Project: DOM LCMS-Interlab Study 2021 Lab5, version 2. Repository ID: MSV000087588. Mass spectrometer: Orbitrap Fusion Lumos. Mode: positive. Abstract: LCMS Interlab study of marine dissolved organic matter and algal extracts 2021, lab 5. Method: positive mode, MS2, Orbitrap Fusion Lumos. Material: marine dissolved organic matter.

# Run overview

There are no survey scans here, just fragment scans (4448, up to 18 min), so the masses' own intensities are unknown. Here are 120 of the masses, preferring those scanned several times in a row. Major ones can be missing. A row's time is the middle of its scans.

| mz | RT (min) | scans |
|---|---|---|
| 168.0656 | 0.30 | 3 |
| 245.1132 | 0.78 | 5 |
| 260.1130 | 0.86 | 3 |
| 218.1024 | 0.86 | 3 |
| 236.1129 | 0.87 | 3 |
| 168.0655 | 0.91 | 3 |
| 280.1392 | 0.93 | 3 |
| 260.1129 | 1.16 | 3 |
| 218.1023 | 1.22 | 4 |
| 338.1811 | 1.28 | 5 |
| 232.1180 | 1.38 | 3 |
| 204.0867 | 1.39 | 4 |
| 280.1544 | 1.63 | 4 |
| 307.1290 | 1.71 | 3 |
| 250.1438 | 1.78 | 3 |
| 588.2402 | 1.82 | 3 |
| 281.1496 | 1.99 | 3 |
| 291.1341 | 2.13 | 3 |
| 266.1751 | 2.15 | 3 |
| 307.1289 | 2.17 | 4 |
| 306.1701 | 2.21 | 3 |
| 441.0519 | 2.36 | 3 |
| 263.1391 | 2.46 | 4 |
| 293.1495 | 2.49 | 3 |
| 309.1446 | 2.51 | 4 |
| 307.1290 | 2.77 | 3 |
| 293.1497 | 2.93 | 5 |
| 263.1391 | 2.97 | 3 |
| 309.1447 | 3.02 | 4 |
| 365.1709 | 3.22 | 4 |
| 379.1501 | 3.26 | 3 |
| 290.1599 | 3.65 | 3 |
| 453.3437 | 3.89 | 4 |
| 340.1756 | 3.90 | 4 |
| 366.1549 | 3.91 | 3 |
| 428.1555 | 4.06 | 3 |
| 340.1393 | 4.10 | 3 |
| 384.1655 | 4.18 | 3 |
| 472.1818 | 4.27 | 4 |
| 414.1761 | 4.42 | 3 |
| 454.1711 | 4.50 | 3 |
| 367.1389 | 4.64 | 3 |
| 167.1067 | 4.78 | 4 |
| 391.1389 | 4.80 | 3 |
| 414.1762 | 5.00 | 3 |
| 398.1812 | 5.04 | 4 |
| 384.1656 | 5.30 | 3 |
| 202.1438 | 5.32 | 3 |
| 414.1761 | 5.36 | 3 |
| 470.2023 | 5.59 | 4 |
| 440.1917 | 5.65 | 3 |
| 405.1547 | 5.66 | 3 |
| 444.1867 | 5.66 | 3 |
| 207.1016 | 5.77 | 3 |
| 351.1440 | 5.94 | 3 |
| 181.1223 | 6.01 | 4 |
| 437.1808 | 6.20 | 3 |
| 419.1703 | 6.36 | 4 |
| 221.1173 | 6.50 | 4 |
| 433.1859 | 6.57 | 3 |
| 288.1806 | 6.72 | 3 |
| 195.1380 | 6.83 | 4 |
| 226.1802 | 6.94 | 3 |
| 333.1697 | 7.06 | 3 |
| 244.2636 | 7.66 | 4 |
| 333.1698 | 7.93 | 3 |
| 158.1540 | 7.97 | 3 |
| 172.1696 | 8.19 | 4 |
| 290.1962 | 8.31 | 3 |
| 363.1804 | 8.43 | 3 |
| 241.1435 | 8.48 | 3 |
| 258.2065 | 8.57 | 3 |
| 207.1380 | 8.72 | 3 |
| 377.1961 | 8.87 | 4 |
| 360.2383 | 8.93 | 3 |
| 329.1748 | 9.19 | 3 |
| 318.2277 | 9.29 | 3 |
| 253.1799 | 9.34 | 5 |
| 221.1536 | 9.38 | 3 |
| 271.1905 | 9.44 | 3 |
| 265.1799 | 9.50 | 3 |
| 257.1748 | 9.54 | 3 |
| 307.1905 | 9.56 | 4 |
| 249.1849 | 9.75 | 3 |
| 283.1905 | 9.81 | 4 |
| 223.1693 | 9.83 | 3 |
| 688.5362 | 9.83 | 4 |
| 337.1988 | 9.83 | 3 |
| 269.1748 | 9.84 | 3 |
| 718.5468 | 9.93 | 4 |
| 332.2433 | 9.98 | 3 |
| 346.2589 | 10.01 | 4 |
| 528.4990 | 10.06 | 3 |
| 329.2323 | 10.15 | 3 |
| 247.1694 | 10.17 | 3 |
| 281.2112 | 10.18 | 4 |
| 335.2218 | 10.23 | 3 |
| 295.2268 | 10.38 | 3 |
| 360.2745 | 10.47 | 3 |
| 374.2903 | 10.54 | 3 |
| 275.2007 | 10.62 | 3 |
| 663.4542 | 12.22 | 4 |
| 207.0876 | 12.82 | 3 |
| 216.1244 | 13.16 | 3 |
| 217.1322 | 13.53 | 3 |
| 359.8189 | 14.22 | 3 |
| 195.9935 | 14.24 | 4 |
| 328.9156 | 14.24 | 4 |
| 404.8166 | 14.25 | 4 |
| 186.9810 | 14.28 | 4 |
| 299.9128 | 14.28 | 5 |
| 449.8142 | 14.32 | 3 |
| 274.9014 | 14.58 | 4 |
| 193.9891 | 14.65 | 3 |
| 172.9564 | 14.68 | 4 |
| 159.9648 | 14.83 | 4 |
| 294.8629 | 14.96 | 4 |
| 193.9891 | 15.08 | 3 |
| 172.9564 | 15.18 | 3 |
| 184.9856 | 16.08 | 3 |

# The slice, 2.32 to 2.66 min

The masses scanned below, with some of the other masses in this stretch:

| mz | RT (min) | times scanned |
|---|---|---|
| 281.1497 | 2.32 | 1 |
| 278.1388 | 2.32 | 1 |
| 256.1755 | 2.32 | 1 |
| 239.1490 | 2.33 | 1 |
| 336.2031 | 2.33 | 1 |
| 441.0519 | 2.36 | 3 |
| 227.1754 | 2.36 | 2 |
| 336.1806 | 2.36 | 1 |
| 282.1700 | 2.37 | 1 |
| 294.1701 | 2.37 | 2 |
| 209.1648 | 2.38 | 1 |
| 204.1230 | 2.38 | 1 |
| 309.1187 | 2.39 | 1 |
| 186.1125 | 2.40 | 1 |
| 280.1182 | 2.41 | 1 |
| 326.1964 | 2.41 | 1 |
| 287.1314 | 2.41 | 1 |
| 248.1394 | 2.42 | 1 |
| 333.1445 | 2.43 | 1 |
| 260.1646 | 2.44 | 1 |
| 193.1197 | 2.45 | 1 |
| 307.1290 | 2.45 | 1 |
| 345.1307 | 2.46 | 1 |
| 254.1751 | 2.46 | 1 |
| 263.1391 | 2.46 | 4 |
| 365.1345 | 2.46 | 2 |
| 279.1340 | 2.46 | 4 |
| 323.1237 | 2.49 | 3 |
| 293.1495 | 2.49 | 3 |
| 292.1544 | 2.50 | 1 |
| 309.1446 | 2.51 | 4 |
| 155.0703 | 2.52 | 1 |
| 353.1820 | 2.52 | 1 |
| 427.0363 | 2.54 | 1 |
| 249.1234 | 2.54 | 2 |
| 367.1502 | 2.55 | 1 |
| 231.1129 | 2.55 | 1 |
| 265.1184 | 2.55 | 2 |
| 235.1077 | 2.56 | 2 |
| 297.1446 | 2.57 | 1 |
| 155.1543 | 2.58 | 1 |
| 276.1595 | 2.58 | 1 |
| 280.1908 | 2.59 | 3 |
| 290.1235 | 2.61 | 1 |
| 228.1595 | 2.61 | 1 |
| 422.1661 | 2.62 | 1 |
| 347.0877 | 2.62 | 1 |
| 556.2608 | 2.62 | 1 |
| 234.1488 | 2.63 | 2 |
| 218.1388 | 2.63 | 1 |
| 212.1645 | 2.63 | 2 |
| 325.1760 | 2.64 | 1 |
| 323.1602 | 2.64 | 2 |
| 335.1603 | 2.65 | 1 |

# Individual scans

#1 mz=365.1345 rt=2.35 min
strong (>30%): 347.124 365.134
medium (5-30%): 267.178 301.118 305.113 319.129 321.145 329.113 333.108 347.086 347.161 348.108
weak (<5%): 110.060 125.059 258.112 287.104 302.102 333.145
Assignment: Losses from the precursor: H2O to 347.124, CH4O to 333.108, CH2O2 to 319.129, C2H4O2 to 305.113. Small ions: 125.059 C7H9O2+, 110.060 C6H8NO+.

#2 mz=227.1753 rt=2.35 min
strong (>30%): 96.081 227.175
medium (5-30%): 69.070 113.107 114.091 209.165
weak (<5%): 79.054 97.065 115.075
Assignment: Ion formula C12H23N2O2+; adduct and structure open. Confidence 0.99.
Peaks:
- 69.070: C5H9+
- 79.054: C6H7+
- 96.081: C6H10N+
- 97.065: C6H9O+
- 113.107: C6H13N2+
- 114.091: C6H12NO+
- 115.075: C6H11O2+
- 209.165: C12H21N2O+
- 227.175: precursor

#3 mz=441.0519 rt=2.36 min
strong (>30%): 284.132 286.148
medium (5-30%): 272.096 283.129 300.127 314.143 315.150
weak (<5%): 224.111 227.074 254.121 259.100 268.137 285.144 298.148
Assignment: Likely calcium adduct ion: CaC17H21O9S+. Confidence 0.51.

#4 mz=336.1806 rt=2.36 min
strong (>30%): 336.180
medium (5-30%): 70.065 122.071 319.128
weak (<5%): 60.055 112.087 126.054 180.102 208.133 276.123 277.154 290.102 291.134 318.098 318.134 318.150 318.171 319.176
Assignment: Likely formula C18H25NO5 ([M+H]+, ion C18H26NO5+).

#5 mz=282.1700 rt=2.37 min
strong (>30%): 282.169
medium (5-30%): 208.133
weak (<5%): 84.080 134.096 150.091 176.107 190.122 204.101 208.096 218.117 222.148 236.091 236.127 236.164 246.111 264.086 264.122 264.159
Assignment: Likely formula C15H23NO4 ([M+H]+, ion C15H24NO4+). Confidence 0.84.
Peaks:
- 84.080: C5H10N+
- 134.096: C9H12N+
- 150.091: C9H12NO+
- 176.107: C11H14NO+
- 190.122: C12H16NO+
- 204.101: C12H14NO2+
- 208.096: C11H14NO3+
- 208.133: C12H18NO2+
- 218.117: C13H16NO2+
- 222.148: C13H20NO2+
- 236.127: C13H18NO3+
- 236.164: C14H22NO2+
- 264.159: C15H22NO3+
- 282.169: precursor

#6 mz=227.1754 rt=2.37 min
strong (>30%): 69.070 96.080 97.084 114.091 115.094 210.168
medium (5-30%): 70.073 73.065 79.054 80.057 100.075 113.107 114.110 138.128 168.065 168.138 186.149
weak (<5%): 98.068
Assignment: Best ion formula, uncertain: C12H23N2O2+. Some main peaks are unassigned, so the spectrum may be mixed.

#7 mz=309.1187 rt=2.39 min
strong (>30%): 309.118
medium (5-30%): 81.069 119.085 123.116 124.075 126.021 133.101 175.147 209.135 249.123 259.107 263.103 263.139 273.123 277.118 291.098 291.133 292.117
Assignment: Small ions: 133.101 C10H13+, 124.075 C7H10NO+, 123.116 C9H15+, 119.085 C9H11+, 81.069 C6H9+.

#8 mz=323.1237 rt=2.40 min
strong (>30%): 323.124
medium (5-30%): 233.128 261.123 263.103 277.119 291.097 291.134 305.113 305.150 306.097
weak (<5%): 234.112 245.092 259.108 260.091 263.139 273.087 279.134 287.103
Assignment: Ion formula C15H19N2O6+; adduct and structure open. Confidence 0.99.
Peaks:
- 233.128: C13H17N2O2+
- 234.112: C13H16NO3+
- 245.092: C13H13N2O3+
- 259.108: C14H15N2O3+
- 260.091: C14H14NO4+
- 261.123: C14H17N2O3+
- 263.103: C13H15N2O4+
- 273.087: C14H13N2O4+
- 277.119: C14H17N2O4+
- 279.134: C14H19N2O4+
- 287.103: C15H15N2O4+
- 291.097: C14H15N2O5+
- 305.113: C15H17N2O5+
- 306.097: C15H16NO6+
- 323.124: precursor

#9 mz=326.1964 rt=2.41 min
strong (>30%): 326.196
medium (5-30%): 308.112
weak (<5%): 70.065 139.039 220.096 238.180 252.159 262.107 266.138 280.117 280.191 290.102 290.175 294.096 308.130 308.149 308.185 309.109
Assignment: Best ion formula, uncertain: C17H28NO5+. Another ion of the same compound would help confirm this.

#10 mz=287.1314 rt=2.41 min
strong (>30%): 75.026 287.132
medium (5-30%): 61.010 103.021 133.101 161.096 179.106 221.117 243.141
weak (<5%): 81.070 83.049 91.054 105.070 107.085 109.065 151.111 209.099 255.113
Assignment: Ranked ion formulas (unconfirmed): C14H23O4S+, score 0.81. The first would be C14H22O4S as [M+H]+. Assuming C14H23O4S+: fragments: 243.141 C13H23O2S+, 221.117 C13H17O3+, 209.099 C12H17OS+, 179.106 C11H15O2+, 161.096 C11H13O+, 151.111 C10H15O+, 133.101 C10H13+, 109.065 C7H9O+, 107.085 C8H11+, 105.070 C8H9+, 103.021 C4H7OS+, 91.054 C7H7+, 83.049 C5H7O+, 81.070 C6H9+, 75.026 C3H7S+, 61.010 C2H5S+. Losses from the precursor: CO2 to 243.141.

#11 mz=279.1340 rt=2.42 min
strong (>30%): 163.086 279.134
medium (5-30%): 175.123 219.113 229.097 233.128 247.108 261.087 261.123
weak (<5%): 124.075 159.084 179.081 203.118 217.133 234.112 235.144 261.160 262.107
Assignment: Ion formula C14H19N2O4+; adduct and structure open. Confidence 0.99.
Peaks:
- 124.075: C7H10NO+
- 163.086: C9H11N2O+
- 175.123: C11H15N2+
- 179.081: C9H11N2O2+
- 203.118: C12H15N2O+
- 217.133: C13H17N2O+
- 219.113: C12H15N2O2+
- 229.097: C13H13N2O2+
- 233.128: C13H17N2O2+
- 234.112: C13H16NO3+
- 235.144: C13H19N2O2+
- 247.108: C13H15N2O3+
- 261.123: C14H17N2O3+
- 262.107: C14H16NO4+
- 279.134: precursor

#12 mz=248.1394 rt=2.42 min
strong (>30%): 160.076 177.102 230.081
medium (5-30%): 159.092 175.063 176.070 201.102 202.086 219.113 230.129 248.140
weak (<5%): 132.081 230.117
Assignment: Tentatively 3-amino-N-[2-(5-hydroxy-1H-indol-3-yl)ethyl]propanamide, NCCC(=O)NCCc1c[nH]c2ccc(O)cc12 or a related isomer (C13H17N3O2, [M+H]+). Confidence 0.51.
Possible structures for C13H17N3O2 [M+H]+ (probability):
- 3-amino-N-[2-(5-hydroxy-1H-indol-3-yl)ethyl]propanamide, NCCC(=O)NCCc1c[nH]c2ccc(O)cc12: 0.27
- something else: 0.73
Peaks:
- 132.081: C9H10N+
- 159.092: C10H11N2+
- 160.076: C10H10NO+
- 175.063: C10H9NO2+•
- 176.070: C10H10NO2+
- 177.102: C10H13N2O+
- 201.102: C12H13N2O+
- 202.086: C12H12NO2+
- 219.113: C12H15N2O2+
- 230.129: C13H16N3O+
- 248.140: precursor

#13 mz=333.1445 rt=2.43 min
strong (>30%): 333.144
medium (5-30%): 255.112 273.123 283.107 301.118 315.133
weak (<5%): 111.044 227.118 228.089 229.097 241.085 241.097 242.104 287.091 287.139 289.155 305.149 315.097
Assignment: Ion formula C17H21N2O5+; adduct and structure open. Confidence 0.99.
Peaks:
- 111.044: C6H7O2+
- 227.118: C14H15N2O+
- 229.097: C13H13N2O2+
- 241.085: C15H13O3+
- 241.097: C14H13N2O2+
- 255.112: C15H15N2O2+
- 273.123: C15H17N2O3+
- 283.107: C16H15N2O3+
- 287.091: C16H15O5+
- 287.139: C16H19N2O3+
- 289.155: C16H21N2O3+
- 301.118: C16H17N2O4+
- 305.149: C16H21N2O4+
- 315.133: C17H19N2O4+
- 333.144: precursor

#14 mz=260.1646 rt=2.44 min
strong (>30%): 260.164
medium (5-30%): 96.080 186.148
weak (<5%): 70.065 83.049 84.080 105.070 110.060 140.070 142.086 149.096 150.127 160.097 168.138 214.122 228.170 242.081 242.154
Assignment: Ion formula C16H22NO2+; adduct and structure open. Confidence 0.99.
Peaks:
- 70.065: C4H8N+
- 83.049: C5H7O+
- 84.080: C5H10N+
- 96.080: C6H10N+
- 105.070: C8H9+
- 110.060: C6H8NO+
- 140.070: C7H10NO2+
- 142.086: C7H12NO2+
- 149.096: C10H13O+
- 150.127: C10H16N+
- 168.138: C10H18NO+
- 214.122: C14H16NO+
- 242.154: C16H20NO+
- 260.164: precursor

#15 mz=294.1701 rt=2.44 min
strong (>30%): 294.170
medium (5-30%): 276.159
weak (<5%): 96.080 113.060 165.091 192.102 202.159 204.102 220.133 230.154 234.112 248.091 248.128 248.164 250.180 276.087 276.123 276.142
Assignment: Ion formula C16H24NO4+; adduct and structure open. Confidence 0.95.
Peaks:
- 96.080: C6H10N+
- 113.060: C6H9O2+
- 165.091: C10H13O2+
- 192.102: C11H14NO2+
- 202.159: C14H20N+
- 204.102: C12H14NO2+
- 220.133: C13H18NO2+
- 230.154: C15H20NO+
- 234.112: C13H16NO3+
- 248.128: C14H18NO3+
- 248.164: C15H22NO2+
- 250.180: C15H24NO2+
- 276.159: C16H22NO3+
- 294.170: precursor

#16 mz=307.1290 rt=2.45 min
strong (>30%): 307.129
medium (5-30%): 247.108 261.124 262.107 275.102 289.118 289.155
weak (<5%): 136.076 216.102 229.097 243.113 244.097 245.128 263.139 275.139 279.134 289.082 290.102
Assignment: Ion formula C15H19N2O5+; adduct and structure open. Confidence 1.00.
Peaks:
- 136.076: C8H10NO+
- 216.102: C13H14NO2+
- 229.097: C13H13N2O2+
- 243.113: C14H15N2O2+
- 244.097: C14H14NO3+
- 245.128: C14H17N2O2+
- 247.108: C13H15N2O3+
- 261.124: C14H17N2O3+
- 262.107: C14H16NO4+
- 263.139: C14H19N2O3+
- 275.102: C14H15N2O4+
- 279.134: C14H19N2O4+
- 289.118: C15H17N2O4+
- 290.102: C15H16NO5+
- 307.129: precursor

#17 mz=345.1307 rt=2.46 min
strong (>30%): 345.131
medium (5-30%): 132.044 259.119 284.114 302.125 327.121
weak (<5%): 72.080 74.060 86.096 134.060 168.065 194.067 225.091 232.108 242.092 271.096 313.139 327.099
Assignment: Best ion formula, uncertain: C15H17N6O4+. Confidence 0.51.
Peaks:
- 72.080: C4H10N+
- 74.060: C3H8NO+
- 86.096: C5H12N+
- 132.044: C8H6NO+
- 134.060: C8H8NO+
- 168.065: C8H10NO3+
- 194.067: C7H8N5O2+
- 232.108: C12H14N3O2+
- 242.092: C13H12N3O2+
- 259.119: C13H15N4O2+
- 284.114: C14H14N5O2+
- 302.125: C14H16N5O3+
- 345.131: precursor

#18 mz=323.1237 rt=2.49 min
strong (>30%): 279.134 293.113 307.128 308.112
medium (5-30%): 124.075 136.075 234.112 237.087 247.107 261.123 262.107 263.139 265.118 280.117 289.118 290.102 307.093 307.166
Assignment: Likely formula C15H18N2O6 ([M+H]+, ion C15H19N2O6+). This scan alone may not settle the call. Confidence 0.80.
Peaks:
- 124.075: C7H10NO+
- 136.075: C8H10NO+
- 234.112: C13H16NO3+
- 237.087: C11H13N2O4+
- 247.107: C13H15N2O3+
- 261.123: C14H17N2O3+
- 262.107: C14H16NO4+
- 265.118: C13H17N2O4+
- 279.134: C14H19N2O4+
- 280.117: C14H18NO5+
- 293.113: C14H17N2O5+

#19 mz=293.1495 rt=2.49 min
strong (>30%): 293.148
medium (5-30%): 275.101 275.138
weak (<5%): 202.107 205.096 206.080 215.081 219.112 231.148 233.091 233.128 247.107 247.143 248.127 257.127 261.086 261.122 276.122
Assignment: Ion formula C15H21N2O4+; adduct and structure open. Confidence 0.98.
Peaks:
- 202.107: C9H16NO4+
- 205.096: C11H13N2O2+
- 206.080: C11H12NO3+
- 215.081: C12H11N2O2+
- 219.112: C12H15N2O2+
- 231.148: C14H19N2O+
- 233.091: C12H13N2O3+
- 233.128: C13H17N2O2+
- 247.107: C13H15N2O3+
- 247.143: C14H19N2O2+
- 248.127: C14H18NO3+
- 257.127: C15H17N2O2+
- 261.122: C14H17N2O3+
- 275.138: C15H19N2O3+
- 276.122: C15H18NO4+
- 293.148: precursor

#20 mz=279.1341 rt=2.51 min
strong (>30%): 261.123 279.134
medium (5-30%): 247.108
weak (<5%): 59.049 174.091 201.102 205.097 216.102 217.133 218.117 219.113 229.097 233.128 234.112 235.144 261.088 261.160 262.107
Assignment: Ion formula C14H19N2O4+; adduct and structure open. Confidence 0.95.
Peaks:
- 59.049: C3H7O+
- 174.091: C11H12NO+
- 201.102: C12H13N2O+
- 205.097: C11H13N2O2+
- 216.102: C13H14NO2+
- 217.133: C13H17N2O+
- 218.117: C13H16NO2+
- 219.113: C12H15N2O2+
- 229.097: C13H13N2O2+
- 233.128: C13H17N2O2+
- 234.112: C13H16NO3+
- 235.144: C13H19N2O2+
- 247.108: C13H15N2O3+
- 261.123: C14H17N2O3+
- 262.107: C14H16NO4+
- 279.134: precursor

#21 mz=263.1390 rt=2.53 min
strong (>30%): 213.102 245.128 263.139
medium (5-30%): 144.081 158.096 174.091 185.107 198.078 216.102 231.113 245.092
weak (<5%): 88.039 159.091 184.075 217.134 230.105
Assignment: Ion formula C14H19N2O3+; adduct and structure open. Confidence 1.00.
Peaks:
- 88.039: C3H6NO2+
- 144.081: C10H10N+
- 158.096: C11H12N+
- 159.091: C10H11N2+
- 174.091: C11H12NO+
- 184.075: C12H10NO+
- 185.107: C12H13N2+
- 198.078: C12H10N2O+•
- 213.102: C13H13N2O+
- 216.102: C13H14NO2+
- 217.134: C13H17N2O+
- 231.113: C13H15N2O2+
- 245.128: C14H17N2O2+
- 263.139: precursor

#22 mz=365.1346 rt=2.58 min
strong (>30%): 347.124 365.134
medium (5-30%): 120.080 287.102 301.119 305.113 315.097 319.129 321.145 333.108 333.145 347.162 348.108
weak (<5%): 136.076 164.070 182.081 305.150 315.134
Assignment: Ion formula C17H21N2O7+; adduct and structure open. Confidence 0.91.
Peaks:
- 120.080: C8H10N+
- 136.076: C8H10NO+
- 164.070: C9H10NO2+
- 182.081: C9H12NO3+
- 287.102: C15H15N2O4+
- 305.113: C15H17N2O5+
- 315.097: C16H15N2O5+
- 319.129: C16H19N2O5+
- 321.145: C16H21N2O5+
- 333.108: C16H17N2O6+
- 347.124: C17H19N2O6+
- 348.108: C17H18NO7+
- 365.134: precursor

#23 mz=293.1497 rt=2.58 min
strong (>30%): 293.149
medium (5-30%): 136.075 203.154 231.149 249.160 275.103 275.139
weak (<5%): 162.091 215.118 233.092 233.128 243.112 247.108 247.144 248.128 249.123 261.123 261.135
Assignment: Likely formula C15H20N2O4 ([M+H]+, ion C15H21N2O4+). Confidence 0.82.
Peaks:
- 136.075: C8H10NO+
- 162.091: C10H12NO+
- 203.154: C13H19N2+
- 215.118: C13H15N2O+
- 231.149: C14H19N2O+
- 233.092: C12H13N2O3+
- 233.128: C13H17N2O2+
- 243.112: C14H15N2O2+
- 247.108: C13H15N2O3+
- 247.144: C14H19N2O2+
- 248.128: C14H18NO3+
- 249.123: C13H17N2O3+
- 249.160: C14H21N2O2+
- 261.123: C14H17N2O3+
- 275.139: C15H19N2O3+
- 293.149: precursor

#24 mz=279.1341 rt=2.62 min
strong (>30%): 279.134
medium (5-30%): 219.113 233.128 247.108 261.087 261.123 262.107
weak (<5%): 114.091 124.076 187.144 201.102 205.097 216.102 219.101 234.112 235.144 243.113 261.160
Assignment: Best ion formula, uncertain: C14H19N2O4+. Confidence 0.90.
Peaks:
- 114.091: C6H12NO+
- 124.076: C7H10NO+
- 201.102: C12H13N2O+
- 205.097: C11H13N2O2+
- 216.102: C13H14NO2+
- 219.101: C13H15O3+
- 219.113: C12H15N2O2+
- 233.128: C13H17N2O2+
- 234.112: C13H16NO3+
- 235.144: C13H19N2O2+
- 243.113: C14H15N2O2+
- 247.108: C13H15N2O3+
- 261.123: C14H17N2O3+
- 262.107: C14H16NO4+
- 279.134: precursor

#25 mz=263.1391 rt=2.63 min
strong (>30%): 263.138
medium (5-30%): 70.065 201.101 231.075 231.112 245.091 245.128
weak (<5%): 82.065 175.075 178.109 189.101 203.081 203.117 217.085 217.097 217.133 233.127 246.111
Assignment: Ion formula C14H19N2O3+; adduct and structure open. Confidence 0.97.
Peaks:
- 70.065: C4H8N+
- 82.065: C5H8N+
- 175.075: C11H11O2+
- 189.101: C11H13N2O+
- 201.101: C12H13N2O+
- 203.081: C11H11N2O2+
- 203.117: C12H15N2O+
- 217.085: C13H13O3+
- 217.097: C12H13N2O2+
- 217.133: C13H17N2O+
- 231.112: C13H15N2O2+
- 233.127: C13H17N2O2+
- 245.128: C14H17N2O2+
- 246.111: C14H16NO3+
- 263.138: precursor

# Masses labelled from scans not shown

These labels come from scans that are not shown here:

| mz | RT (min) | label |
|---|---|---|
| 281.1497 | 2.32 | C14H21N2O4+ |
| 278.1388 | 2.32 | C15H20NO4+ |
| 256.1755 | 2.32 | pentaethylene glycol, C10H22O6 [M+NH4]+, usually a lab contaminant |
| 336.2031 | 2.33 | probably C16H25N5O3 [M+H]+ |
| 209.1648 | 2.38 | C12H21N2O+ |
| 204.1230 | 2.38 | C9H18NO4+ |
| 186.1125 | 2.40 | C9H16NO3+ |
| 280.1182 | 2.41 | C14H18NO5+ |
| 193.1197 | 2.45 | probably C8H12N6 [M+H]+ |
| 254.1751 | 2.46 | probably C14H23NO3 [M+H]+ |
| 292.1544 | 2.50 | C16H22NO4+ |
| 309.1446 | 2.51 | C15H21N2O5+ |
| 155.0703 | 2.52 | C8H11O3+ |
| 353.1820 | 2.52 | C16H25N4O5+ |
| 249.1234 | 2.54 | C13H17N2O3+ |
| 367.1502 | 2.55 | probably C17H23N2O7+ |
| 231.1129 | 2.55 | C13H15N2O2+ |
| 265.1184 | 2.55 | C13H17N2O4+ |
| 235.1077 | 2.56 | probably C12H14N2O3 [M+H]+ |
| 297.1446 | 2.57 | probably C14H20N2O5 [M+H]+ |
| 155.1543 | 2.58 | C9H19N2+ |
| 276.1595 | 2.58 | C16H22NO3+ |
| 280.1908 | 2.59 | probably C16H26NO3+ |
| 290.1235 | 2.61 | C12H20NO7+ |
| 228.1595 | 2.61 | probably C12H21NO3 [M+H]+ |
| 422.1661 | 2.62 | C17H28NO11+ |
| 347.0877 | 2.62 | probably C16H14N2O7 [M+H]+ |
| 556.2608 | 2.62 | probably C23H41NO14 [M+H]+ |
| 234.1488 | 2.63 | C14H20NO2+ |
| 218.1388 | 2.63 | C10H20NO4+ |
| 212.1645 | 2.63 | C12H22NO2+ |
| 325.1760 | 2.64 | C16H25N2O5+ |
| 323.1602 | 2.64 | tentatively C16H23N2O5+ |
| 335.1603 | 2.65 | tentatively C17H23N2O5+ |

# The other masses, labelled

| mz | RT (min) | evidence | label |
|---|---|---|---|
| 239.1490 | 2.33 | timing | probably [M+H]+ of the molecule that gives 256.1755 (pentaethylene glycol), usually a lab contaminant |
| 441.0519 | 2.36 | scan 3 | probably a calcium adduct ion |
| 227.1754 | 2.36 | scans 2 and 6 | C12H23N2O2+ |
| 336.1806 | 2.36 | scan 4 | probably C18H25NO5 [M+H]+ |
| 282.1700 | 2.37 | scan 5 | probably C15H23NO4 [M+H]+ |
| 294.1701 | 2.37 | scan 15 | C16H24NO4+ |
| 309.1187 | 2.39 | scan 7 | unknown |
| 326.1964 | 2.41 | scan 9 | tentatively C17H28NO5+ |
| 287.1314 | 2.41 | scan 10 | unknown |
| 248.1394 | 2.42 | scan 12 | tentatively 3-amino-N-[2-(5-hydroxy-1H-indol-3-yl)ethyl]propanamide or an isomer, C13H17N3O2 [M+H]+ |
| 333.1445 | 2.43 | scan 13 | C17H21N2O5+ |
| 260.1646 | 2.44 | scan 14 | C16H22NO2+ |
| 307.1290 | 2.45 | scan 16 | C15H19N2O5+ |
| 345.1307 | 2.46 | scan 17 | tentatively C15H17N6O4+ |
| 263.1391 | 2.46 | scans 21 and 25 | C14H19N2O3+ |
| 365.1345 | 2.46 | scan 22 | C17H21N2O7+ |
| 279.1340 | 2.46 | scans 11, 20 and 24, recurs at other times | C14H19N2O4+ (perhaps background, or a peak's tail) |
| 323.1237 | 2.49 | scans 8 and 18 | probably C15H18N2O6 [M+H]+ |
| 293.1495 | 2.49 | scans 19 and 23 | probably C15H20N2O4 [M+H]+ |
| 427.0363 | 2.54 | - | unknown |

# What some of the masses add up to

- At 2.32 min, 2 masses probably come from one molecule, pentaethylene glycol (C10H22O6), usually a lab contaminant: 256.1755 [M+NH4]+ and 239.1490 [M+H]+.